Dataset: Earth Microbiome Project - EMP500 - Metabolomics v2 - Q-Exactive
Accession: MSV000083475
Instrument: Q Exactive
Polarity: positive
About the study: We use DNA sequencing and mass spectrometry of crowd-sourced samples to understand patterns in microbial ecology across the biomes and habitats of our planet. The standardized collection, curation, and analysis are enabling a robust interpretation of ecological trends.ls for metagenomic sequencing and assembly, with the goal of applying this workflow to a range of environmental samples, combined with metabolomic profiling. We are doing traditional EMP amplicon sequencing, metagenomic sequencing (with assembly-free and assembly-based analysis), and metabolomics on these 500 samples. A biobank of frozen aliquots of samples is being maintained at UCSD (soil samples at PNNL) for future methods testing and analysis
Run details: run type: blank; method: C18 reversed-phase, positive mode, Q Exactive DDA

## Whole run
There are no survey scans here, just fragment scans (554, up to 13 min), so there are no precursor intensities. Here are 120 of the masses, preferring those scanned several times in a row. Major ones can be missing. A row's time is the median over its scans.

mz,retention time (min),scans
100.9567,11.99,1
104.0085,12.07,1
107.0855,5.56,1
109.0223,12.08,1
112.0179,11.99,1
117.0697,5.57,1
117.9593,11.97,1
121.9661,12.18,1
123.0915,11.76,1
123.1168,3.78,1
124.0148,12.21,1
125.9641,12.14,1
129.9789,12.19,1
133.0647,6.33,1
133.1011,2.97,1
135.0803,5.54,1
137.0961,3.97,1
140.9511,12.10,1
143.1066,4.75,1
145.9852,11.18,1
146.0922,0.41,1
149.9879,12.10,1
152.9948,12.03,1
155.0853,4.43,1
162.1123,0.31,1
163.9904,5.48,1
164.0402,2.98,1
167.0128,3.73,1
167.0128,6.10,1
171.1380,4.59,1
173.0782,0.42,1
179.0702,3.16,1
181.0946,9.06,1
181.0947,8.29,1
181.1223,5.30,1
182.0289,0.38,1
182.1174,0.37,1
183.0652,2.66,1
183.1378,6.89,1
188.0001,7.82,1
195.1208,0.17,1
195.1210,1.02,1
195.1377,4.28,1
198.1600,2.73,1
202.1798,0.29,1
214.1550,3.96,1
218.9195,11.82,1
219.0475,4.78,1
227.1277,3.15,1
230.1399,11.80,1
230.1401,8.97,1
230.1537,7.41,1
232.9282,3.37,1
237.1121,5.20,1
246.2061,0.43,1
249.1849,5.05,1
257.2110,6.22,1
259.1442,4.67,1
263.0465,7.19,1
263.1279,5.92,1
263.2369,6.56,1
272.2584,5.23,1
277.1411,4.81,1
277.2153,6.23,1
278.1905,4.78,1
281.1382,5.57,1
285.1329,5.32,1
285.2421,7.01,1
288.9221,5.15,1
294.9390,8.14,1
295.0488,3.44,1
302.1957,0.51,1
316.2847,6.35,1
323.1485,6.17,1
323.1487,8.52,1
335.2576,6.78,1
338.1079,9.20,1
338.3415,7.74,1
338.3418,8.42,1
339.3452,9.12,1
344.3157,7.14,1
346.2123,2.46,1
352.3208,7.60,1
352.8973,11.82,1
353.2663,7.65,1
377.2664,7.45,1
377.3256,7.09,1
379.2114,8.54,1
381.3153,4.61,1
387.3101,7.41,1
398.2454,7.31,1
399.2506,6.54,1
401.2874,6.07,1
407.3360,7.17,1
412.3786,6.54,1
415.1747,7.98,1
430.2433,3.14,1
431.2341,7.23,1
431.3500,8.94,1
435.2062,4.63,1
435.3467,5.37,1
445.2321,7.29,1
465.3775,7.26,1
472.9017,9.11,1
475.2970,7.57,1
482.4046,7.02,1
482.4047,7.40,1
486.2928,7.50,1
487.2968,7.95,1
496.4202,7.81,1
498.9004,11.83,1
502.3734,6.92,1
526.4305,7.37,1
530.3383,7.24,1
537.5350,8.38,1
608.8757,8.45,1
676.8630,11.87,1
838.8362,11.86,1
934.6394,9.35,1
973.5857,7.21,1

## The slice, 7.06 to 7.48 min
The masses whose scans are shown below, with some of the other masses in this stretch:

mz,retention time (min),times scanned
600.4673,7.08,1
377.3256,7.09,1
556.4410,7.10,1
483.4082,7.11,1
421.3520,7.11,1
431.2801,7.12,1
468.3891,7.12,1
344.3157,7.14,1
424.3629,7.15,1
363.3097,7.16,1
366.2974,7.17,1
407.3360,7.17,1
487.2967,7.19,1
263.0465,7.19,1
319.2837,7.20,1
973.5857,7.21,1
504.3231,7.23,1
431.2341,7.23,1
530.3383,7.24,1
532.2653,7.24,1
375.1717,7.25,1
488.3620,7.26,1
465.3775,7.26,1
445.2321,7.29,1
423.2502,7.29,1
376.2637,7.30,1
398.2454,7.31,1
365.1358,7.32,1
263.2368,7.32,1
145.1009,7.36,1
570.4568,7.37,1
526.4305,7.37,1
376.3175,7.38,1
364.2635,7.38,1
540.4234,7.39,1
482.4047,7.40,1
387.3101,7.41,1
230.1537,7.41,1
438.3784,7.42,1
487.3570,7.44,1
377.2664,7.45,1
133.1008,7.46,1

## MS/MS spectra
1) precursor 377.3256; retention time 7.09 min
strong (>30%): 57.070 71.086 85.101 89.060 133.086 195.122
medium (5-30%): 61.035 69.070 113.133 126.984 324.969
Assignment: Tentatively 2-[2-[2-(2-tridecoxyethoxy)ethoxy]ethoxy]ethanol, CCCCCCCCCCCCCOCCOCCOCCOCCO or a related isomer (C21H44O5, [M+H]+). Estimated probability 0.57. Likely class: Organooxygen compounds.
Peak formulas, by exact mass:
- 195.122 = C8H19O5+ (C13H26 lost)
- 113.133 = C8H17+
- 85.101 = C6H13+
- 71.086 = C5H11+
- 69.070 = C5H9+
- 57.070 = C4H9+

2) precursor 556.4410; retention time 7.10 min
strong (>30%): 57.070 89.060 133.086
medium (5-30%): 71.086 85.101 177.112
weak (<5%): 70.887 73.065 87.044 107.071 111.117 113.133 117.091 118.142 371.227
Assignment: [M+NH4]+ of C28H58O9; probably Octaethylene glycol monododecyl ether, CCCCCCCCCCCCOCCOCCOCCOCCOCCOCCOCCOCCO or a near isomer. Estimated probability 0.74. Likely class: Organooxygen compounds.
Peak formulas, by exact mass:
- 371.227 = C16H35O9+ (C12H27N lost)
- 177.112 = C8H17O4+
- 133.086 = C6H13O3+
- 117.091 = C6H13O2+
- 107.071 = C4H11O3+
- 89.060 = C4H9O2+
- 85.101 = C6H13+
- 73.065 = C4H9O+
- 71.086 = C5H11+
- 57.070 = C4H9+

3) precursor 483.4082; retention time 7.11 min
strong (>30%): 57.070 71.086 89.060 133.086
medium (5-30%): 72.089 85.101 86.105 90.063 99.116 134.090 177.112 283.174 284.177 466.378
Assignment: C25H56NO7+; most likely C25H52O7 as [M+NH4]+. No structure assigned. Estimated probability 0.92. Likely class: Organooxygen compounds. What was isolated is the M+1 isotope of that ion.

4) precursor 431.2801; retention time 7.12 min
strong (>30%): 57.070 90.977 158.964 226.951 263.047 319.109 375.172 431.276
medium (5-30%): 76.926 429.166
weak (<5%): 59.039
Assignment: Best ion formula, uncertain: C26H39O5+. This scan alone may not settle the call. Some main peaks are unassigned, so the spectrum may be mixed.

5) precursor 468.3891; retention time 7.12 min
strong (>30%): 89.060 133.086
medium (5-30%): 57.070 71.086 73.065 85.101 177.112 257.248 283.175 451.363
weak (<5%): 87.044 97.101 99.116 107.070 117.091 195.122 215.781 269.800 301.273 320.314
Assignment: Tentatively Hexaethylene glycol monododecyl ether, CCCCCCCCCCCCOCCOCCOCCOCCOCCOCCO or a related isomer (C24H50O7, [M+NH4]+). Estimated probability 0.57.
Peak formulas, by exact mass:
- 451.363 = C24H51O7+ (NH3 lost)
- 283.175 = C12H27O7+ (C12H27N lost)
- 257.248 = C16H33O2+
- 85.101 = C6H13+
- 73.065 = C4H9O+
- 71.086 = C5H11+
- 57.070 = C4H9+

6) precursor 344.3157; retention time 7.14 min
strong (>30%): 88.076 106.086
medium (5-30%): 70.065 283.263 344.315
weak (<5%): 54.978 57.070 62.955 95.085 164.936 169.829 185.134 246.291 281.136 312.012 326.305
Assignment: [M+H]+ of C20H41NO3; probably N,N-bis(2-hydroxyethyl)hexadecanamide, CCCCCCCCCCCCCCCC(=O)N(CCO)CCO or a near isomer. Estimated probability 0.77.
Peak formulas, by exact mass:
- 344.315 = precursor
- 283.263 = C18H35O2+ (C2H7NO lost)
- 106.086 = C4H12NO2+
- 88.076 = C4H10NO+
- 70.065 = C4H8N+

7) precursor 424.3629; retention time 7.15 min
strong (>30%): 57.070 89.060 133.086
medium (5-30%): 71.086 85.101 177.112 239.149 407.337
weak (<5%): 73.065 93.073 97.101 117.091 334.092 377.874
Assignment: Tentatively Laureth-5, CCCCCCCCCCCCOCCOCCOCCOCCOCCO or a related isomer (C22H46O6, [M+NH4]+). Estimated probability 0.69. Likely class: Organooxygen compounds.
Peak formulas, by exact mass:
- 407.337 = C22H47O6+ (NH3 lost)
- 239.149 = C10H23O6+ (C12H27N lost)
- 85.101 = C6H13+
- 71.086 = C5H11+
- 57.070 = C4H9+

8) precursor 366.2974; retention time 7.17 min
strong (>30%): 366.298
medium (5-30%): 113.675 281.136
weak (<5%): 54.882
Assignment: Comes out with scan 6, and the two masses fit one molecule, C20H41NO3, as [M+H]+ there and [M+Na]+ here. The ion is then C20H41NNaO3+.

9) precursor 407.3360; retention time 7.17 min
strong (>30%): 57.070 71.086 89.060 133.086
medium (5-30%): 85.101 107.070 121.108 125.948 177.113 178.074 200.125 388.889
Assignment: Elutes with scan 7, and together they fit one molecule, C22H46O6, as [M+NH4]+ there and [M+H]+ here. Tentative: Laureth-5 (C22H46O6, [M+H]+), CCCCCCCCCCCCOCCOCCOCCOCCOCCO, or a close isomer. The spectrum does not place double bonds or branches.
Peak formulas, by exact mass:
- 85.101 = C6H13+
- 71.086 = C5H11+
- 57.070 = C4H9+

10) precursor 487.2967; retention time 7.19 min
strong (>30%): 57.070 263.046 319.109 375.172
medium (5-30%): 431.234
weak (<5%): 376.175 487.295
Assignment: [M+H]+ of C29H43O4P; best candidate, uncertain: CC(C)(C)c1cc2c(c(C(C)(C)C)c1)OP(=O)(O)Oc1c(cc(C(C)(C)C)cc1C(C)(C)C)C2. Estimated probability 0.54. Likely class: Organic phosphoric acids and derivatives.
Structure candidates for C29H43O4P [M+H]+, most likely first:
- CC(C)(C)c1cc2c(c(C(C)(C)C)c1)OP(=O)(O)Oc1c(cc(C(C)(C)C)cc1C(C)(C)C)C2, p=54%
- CC(C)(C)c1ccc2c(C(C)(C)C)c1Cc1c(C(C)(C)C)ccc(c1C(C)(C)C)OP(=O)(O)O2, p=4%
- COP1(=O)Oc2c(cc(C(C)(C)C)cc2C(C)(C)C)-c2cc(C(C)(C)C)cc(C(C)(C)C)c2O1, p=4%
- CC(C)(C)c1cc2c(c(C(C)(C)C)c1)Cc1c(cc(C(C)(C)C)cc1C(C)(C)C)OP(=O)(O)O2, p=4%
- other, p=34%
Peak formulas, by exact mass:
- 487.295 = precursor
- 431.234 = C25H36O4P+ (C4H8 lost)
- 375.172 = C21H28O4P+ (C8H16 lost)
- 319.109 = C17H20O4P+ (C12H24 lost)
- 263.046 = C13H12O4P+
- 57.070 = C4H9+

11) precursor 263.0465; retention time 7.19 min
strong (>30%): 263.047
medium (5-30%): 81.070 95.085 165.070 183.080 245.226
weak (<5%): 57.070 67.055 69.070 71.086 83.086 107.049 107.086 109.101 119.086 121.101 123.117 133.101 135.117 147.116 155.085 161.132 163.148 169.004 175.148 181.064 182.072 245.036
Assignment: C13H12O4P+; most likely C13H11O4P as [M+H]+. No structure assigned. This scan alone may not settle the call. Estimated probability 0.75.
Structure candidates for C13H11O4P [M+H]+, most likely first:
- 9H-fluoren-1-yl dihydrogen phosphate, O=P(O)(O)Oc1cccc2c1Cc1ccccc1-2, p=12%
- 11-hydroxy-5H-benzo[d][1,3,2]benzodioxaphosphocine 11-oxide, O=P1(O)Oc2ccccc2Cc2ccccc2O1, p=6%
- O=P1(O)Oc2ccccc2C(c2ccccc2)O1 (in silico), p=3%
- other, p=79%
Peak formulas, by exact mass:
- 263.047 = precursor
- 245.036 = C13H10O3P+ (H2O lost)
- 183.080 = C13H11O+ (HPO3 lost)
- 181.064 = C13H9O+ (H3O3P lost)
- 169.004 = C7H6O3P+ (C6H6O lost)
- 165.070 = C13H9+ (H3PO4 lost)
- 155.085 = C12H11+ (CHO4P lost)
- 107.049 = C7H7O+ (C6H5O3P lost)
- 67.055 = C5H7+ (C8H5O4P lost)

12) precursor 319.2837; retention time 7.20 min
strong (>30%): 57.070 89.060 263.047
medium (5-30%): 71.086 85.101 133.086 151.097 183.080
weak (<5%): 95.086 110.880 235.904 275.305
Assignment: The ion is C18H39O4+.

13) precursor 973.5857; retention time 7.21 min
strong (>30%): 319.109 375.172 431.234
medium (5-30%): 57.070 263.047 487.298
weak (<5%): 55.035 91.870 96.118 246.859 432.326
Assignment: Appears at about the same time as scan 10, and the two masses fit one molecule, C29H43O4P, as [M+H]+ there and [2M+H]+ here. That would make the ion C58H87O8P2+.
Peak formulas, by exact mass:
- 487.298 = C29H44O4P+
- 431.234 = C25H36O4P+
- 375.172 = C21H28O4P+
- 319.109 = C17H20O4P+
- 263.047 = C13H12O4P+
- 57.070 = C4H9+

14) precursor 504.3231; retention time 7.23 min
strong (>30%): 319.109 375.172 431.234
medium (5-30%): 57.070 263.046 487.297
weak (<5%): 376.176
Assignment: Comes out with scan 10, and the two masses fit one molecule, C29H43O4P, as [M+H]+ there and [M+NH4]+ here. [M+NH4]+ of C29H43O4P; best candidate, uncertain: CC(C)(C)c1cc2c(c(C(C)(C)C)c1)OP(=O)(O)Oc1c(cc(C(C)(C)C)cc1C(C)(C)C)C2. Estimated probability 0.63.
Structure candidates for C29H43O4P [M+NH4]+, most likely first:
- CC(C)(C)c1cc2c(c(C(C)(C)C)c1)OP(=O)(O)Oc1c(cc(C(C)(C)C)cc1C(C)(C)C)C2, p=63%
- other, p=37%
Peak formulas, by exact mass:
- 487.297 = C29H44O4P+ (NH3 lost)
- 431.234 = C25H36O4P+ (C4H11N lost)
- 375.172 = C21H28O4P+ (C8H19N lost)
- 319.109 = C17H20O4P+ (C12H27N lost)
- 263.046 = C13H12O4P+
- 57.070 = C4H9+

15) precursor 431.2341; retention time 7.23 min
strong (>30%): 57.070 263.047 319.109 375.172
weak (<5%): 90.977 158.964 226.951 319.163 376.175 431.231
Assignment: C25H36O4P+; most likely C25H35O4P as [M+H]+. No structure assigned. Estimated probability 0.73. Likely class: Organic phosphoric acids and derivatives.
Peak formulas, by exact mass:
- 431.231 = precursor
- 375.172 = C21H28O4P+ (C4H8 lost)
- 319.109 = C17H20O4P+ (C8H16 lost)
- 263.047 = C13H12O4P+ (C12H24 lost)
- 57.070 = C4H9+

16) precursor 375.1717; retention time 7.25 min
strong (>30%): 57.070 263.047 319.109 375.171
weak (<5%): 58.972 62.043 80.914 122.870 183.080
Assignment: Best ion formula, uncertain: C21H28O4P+. Estimated probability 0.62.
Structure candidates for C21H27O4P [M+H]+, most likely first:
- CCCCOP(=O)(OCCCC)Oc1cccc2c1Cc1ccccc1-2 (in silico), p=11%
- CC(C)(C)c1ccc2c(c1)Cc1cc(C(C)(C)C)ccc1OP(=O)(O)O2, p=5%
- other, p=84%
Peak formulas, by exact mass:
- 375.171 = precursor
- 319.109 = C17H20O4P+ (C4H8 lost)
- 263.047 = C13H12O4P+ (C8H16 lost)
- 57.070 = C4H9+

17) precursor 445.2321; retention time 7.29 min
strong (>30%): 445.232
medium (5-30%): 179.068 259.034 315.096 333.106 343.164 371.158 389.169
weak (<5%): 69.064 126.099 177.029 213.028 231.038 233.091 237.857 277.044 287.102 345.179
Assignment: [M+Na]+ of C20H39O7P; best candidate, uncertain: dibutyl 2-dibutoxyphosphorylbutanedioate, CCCCOC(=O)CC(C(=O)OCCCC)P(=O)(OCCCC)OCCCC. Estimated probability 0.54. Likely class: Organic phosphonic acids and derivatives.
Structure candidates for C20H39O7P [M+Na]+, most likely first:
- dibutyl 2-dibutoxyphosphorylbutanedioate, CCCCOC(=O)CC(C(=O)OCCCC)P(=O)(OCCCC)OCCCC, p=54%
- CC(C)COC(=O)CC(C(=O)OCC(C)C)P(=O)(OCC(C)C)OCC(C)C (in silico), p=6%
- other, p=40%
Peak formulas, by exact mass:
- 445.232 = precursor
- 389.169 = C16H31NaO7P+ (C4H8 lost)
- 371.158 = C16H29NaO6P+ (C4H10O lost)
- 343.164 = C15H29NaO5P+ (C5H10O2 lost)
- 315.096 = C12H21NaO6P+ (C8H18O lost)
- 287.102 = C11H21NaO5P+ (C9H18O2 lost)
- 277.044 = C8H15NaO7P+ (C12H24 lost)
- 259.034 = C8H13NaO6P+ (C12H26O lost)
- 233.091 = C8H19NaO4P+
- 231.038 = C7H13NaO5P+
- 213.028 = C7H11NaO4P+
- 179.068 = C8H12NaO3+
- 177.029 = C4H11NaO4P+

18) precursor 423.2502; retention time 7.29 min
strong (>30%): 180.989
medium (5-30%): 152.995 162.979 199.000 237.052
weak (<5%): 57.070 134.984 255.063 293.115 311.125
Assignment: Comes out with scan 17, and the two masses fit one molecule, C20H39O7P, as [M+Na]+ there and [M+H]+ here. [M+H]+ of C20H39O7P; best candidate, uncertain: dibutyl 2-dibutoxyphosphorylbutanedioate, CCCCOC(=O)CC(C(=O)OCCCC)P(=O)(OCCCC)OCCCC. Estimated probability 0.63. Likely class: Organic phosphonic acids and derivatives.
Structure candidates for C20H39O7P [M+H]+, most likely first:
- dibutyl 2-dibutoxyphosphorylbutanedioate, CCCCOC(=O)CC(C(=O)OCCCC)P(=O)(OCCCC)OCCCC, p=63%
- other, p=37%
Peak formulas, by exact mass:
- 237.052 = C8H14O6P+ (C12H26O lost)
- 199.000 = C4H8O7P+
- 180.989 = C4H6O6P+
- 162.979 = C4H4O5P+
- 152.995 = C3H6O5P+

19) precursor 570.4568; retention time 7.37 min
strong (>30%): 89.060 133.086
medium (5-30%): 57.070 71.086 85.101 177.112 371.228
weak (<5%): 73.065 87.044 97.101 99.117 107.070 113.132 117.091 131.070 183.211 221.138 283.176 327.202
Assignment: C29H64NO9+; most likely C29H60O9 as [M+NH4]+. No structure assigned. Estimated probability 0.94. Likely class: Organooxygen compounds.
Structure candidates for C29H60O9 [M+NH4]+, most likely first:
- CCCCCCCCCCCC(C)OCCOCCOCCOCCOCCOCCOCCOCCO, p=26%
- CCCCCCCCCCCCCOCCOCCOCCOCCOCCOCCOCCOCCO, p=14%
- CCCCCCCCCCC(CC)OCCOCCOCCOCCOCCOCCOCCOCCO (in silico), p=4%
- CCCCCCC(CCCCCC)OCCOCCOCCOCCOCCOCCOCCOCCO (in silico), p=3%
- other, p=53%
Peak formulas, by exact mass:
- 371.228 = C16H35O9+ (C13H29N lost)
- 177.112 = C8H17O4+
- 133.086 = C6H13O3+
- 89.060 = C4H9O2+
- 87.044 = C4H7O2+
- 85.101 = C6H13+
- 71.086 = C5H11+
- 57.070 = C4H9+

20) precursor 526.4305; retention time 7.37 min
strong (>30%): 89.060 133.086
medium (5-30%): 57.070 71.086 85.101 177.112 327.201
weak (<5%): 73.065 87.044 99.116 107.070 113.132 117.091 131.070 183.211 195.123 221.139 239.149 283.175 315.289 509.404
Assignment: C27H60NO8+; most likely C27H56O8 as [M+NH4]+. No structure assigned. Estimated probability 0.98.
Structure candidates for C27H56O8 [M+NH4]+, most likely first:
- CCCCCCCCCCCCCOCCOCCOCCOCCOCCOCCOCCO, p=19%
- CCCCCCCCCCCC(C)OCCOCCOCCOCCOCCOCCOCCO (in silico), p=10%
- other, p=71%
Peak formulas, by exact mass:
- 327.201 = C14H31O8+ (C13H29N lost)
- 85.101 = C6H13+
- 71.086 = C5H11+
- 57.070 = C4H9+

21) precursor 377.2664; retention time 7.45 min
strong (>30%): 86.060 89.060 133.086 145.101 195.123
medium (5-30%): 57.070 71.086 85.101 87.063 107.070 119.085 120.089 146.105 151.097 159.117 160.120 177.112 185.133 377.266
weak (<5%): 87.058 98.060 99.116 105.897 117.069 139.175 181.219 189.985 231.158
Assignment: The ion is C21H38NaO4+. Another ion of the same compound would help confirm this. Estimated probability 0.91.
Peak formulas, by exact mass:
- 377.266 = precursor
- 185.133 = C14H17+
- 159.117 = C12H15+
- 151.097 = C6H15O4+
- 145.101 = C11H13+
- 119.085 = C9H11+
- 107.070 = C4H11O3+
- 85.101 = C6H13+
- 71.086 = C5H11+
- 57.070 = C4H9+

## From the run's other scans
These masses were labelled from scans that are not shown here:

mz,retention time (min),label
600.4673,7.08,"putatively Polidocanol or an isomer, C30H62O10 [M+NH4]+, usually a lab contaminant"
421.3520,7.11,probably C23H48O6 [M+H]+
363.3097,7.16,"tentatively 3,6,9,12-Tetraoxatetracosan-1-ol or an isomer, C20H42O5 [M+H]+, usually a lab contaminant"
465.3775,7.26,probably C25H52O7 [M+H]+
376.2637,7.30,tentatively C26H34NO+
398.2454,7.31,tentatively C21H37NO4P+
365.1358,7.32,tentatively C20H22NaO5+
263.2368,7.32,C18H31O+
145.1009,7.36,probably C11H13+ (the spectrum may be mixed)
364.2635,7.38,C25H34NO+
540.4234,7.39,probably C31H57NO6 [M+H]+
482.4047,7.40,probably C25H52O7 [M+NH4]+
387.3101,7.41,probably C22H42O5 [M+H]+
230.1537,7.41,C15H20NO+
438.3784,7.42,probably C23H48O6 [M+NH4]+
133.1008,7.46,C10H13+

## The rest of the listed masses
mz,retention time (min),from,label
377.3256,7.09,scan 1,"tentatively 2-[2-[2-(2-tridecoxyethoxy)ethoxy]ethoxy]ethanol or an isomer, C21H44O5 [M+H]+, usually a lab contaminant"
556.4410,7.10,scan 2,"likely Octaethylene glycol monododecyl ether or an isomer, C28H58O9 [M+NH4]+, usually a lab contaminant"
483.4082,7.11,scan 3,perhaps an isotope peak of C25H56NO7+
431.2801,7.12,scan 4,tentatively C26H39O5+ (the spectrum may be mixed)
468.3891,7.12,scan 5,"tentatively Hexaethylene glycol monododecyl ether or an isomer, C24H50O7 [M+NH4]+, usually a lab contaminant"
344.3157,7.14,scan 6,"likely N,N-bis(2-hydroxyethyl)hexadecanamide or an isomer, C20H41NO3 [M+H]+, usually a lab contaminant"
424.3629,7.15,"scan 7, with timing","probably [M+NH4]+ of the molecule that gives 407.3360 (tentatively Laureth-5 or an isomer), usually a lab contaminant"
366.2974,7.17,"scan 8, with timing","probably [M+Na]+ of the molecule that gives 344.3157 (likely N,N-bis(2-hydroxyethyl)hexadecanamide or an isomer), usually a lab contaminant"
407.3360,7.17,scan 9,"tentatively Laureth-5 or an isomer, C22H46O6 [M+H]+, usually a lab contaminant"
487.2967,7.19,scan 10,"tentatively CC(C)(C)c1cc2c(c(C(C)(C)C)c1)OP(=O)(O)Oc1c(cc(C(C)(C)C)cc1C(C)(C)C)C2, C29H43O4P [M+H]+, usually a lab contaminant"
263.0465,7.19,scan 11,probably C13H11O4P [M+H]+
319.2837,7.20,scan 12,probably C18H39O4+
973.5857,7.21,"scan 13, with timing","probably [2M+H]+ of the molecule that gives 487.2967 (C29H43O4P), usually a lab contaminant"
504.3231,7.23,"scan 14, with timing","probably [M+NH4]+ of the molecule that gives 487.2967 (C29H43O4P), usually a lab contaminant"
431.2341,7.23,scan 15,probably C25H35O4P [M+H]+
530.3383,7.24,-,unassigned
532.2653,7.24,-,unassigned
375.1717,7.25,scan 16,tentatively C21H28O4P+
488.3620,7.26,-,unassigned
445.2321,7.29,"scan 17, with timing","probably [M+Na]+ of the molecule that gives 423.2502 (tentatively dibutyl 2-dibutoxyphosphorylbutanedioate), usually a lab contaminant"
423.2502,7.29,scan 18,"tentatively dibutyl 2-dibutoxyphosphorylbutanedioate, C20H39O7P [M+H]+, usually a lab contaminant"
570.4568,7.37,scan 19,probably C29H60O9 [M+NH4]+
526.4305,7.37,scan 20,probably C27H56O8 [M+NH4]+
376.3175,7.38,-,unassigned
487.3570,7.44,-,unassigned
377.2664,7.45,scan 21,probably C21H38NaO4+

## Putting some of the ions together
- At 7.14 min, 2 masses probably come from one molecule, likely N,N-bis(2-hydroxyethyl)hexadecanamide or an isomer (C20H41NO3), usually a lab contaminant: 344.3157 [M+H]+ and 366.2974 [M+Na]+.
- At 7.17 min, 2 masses probably come from one molecule, tentatively Laureth-5 or an isomer (C22H46O6), usually a lab contaminant: 407.3360 [M+H]+ and 424.3629 [M+NH4]+.
- At 7.19 min, 3 masses probably come from one molecule, tentatively CC(C)(C)c1cc2c(c(C(C)(C)C)c1)OP(=O)(O)Oc1c(cc(C(C)(C)C)cc1C(C)(C)C)C2 (C29H43O4P), usually a lab contaminant: 487.2967 [M+H]+, 504.3231 [M+NH4]+ and 973.5857 [2M+H]+.
- At 7.29 min, 2 masses probably come from one molecule, tentatively dibutyl 2-dibutoxyphosphorylbutanedioate (C20H39O7P), usually a lab contaminant: 423.2502 [M+H]+ and 445.2321 [M+Na]+.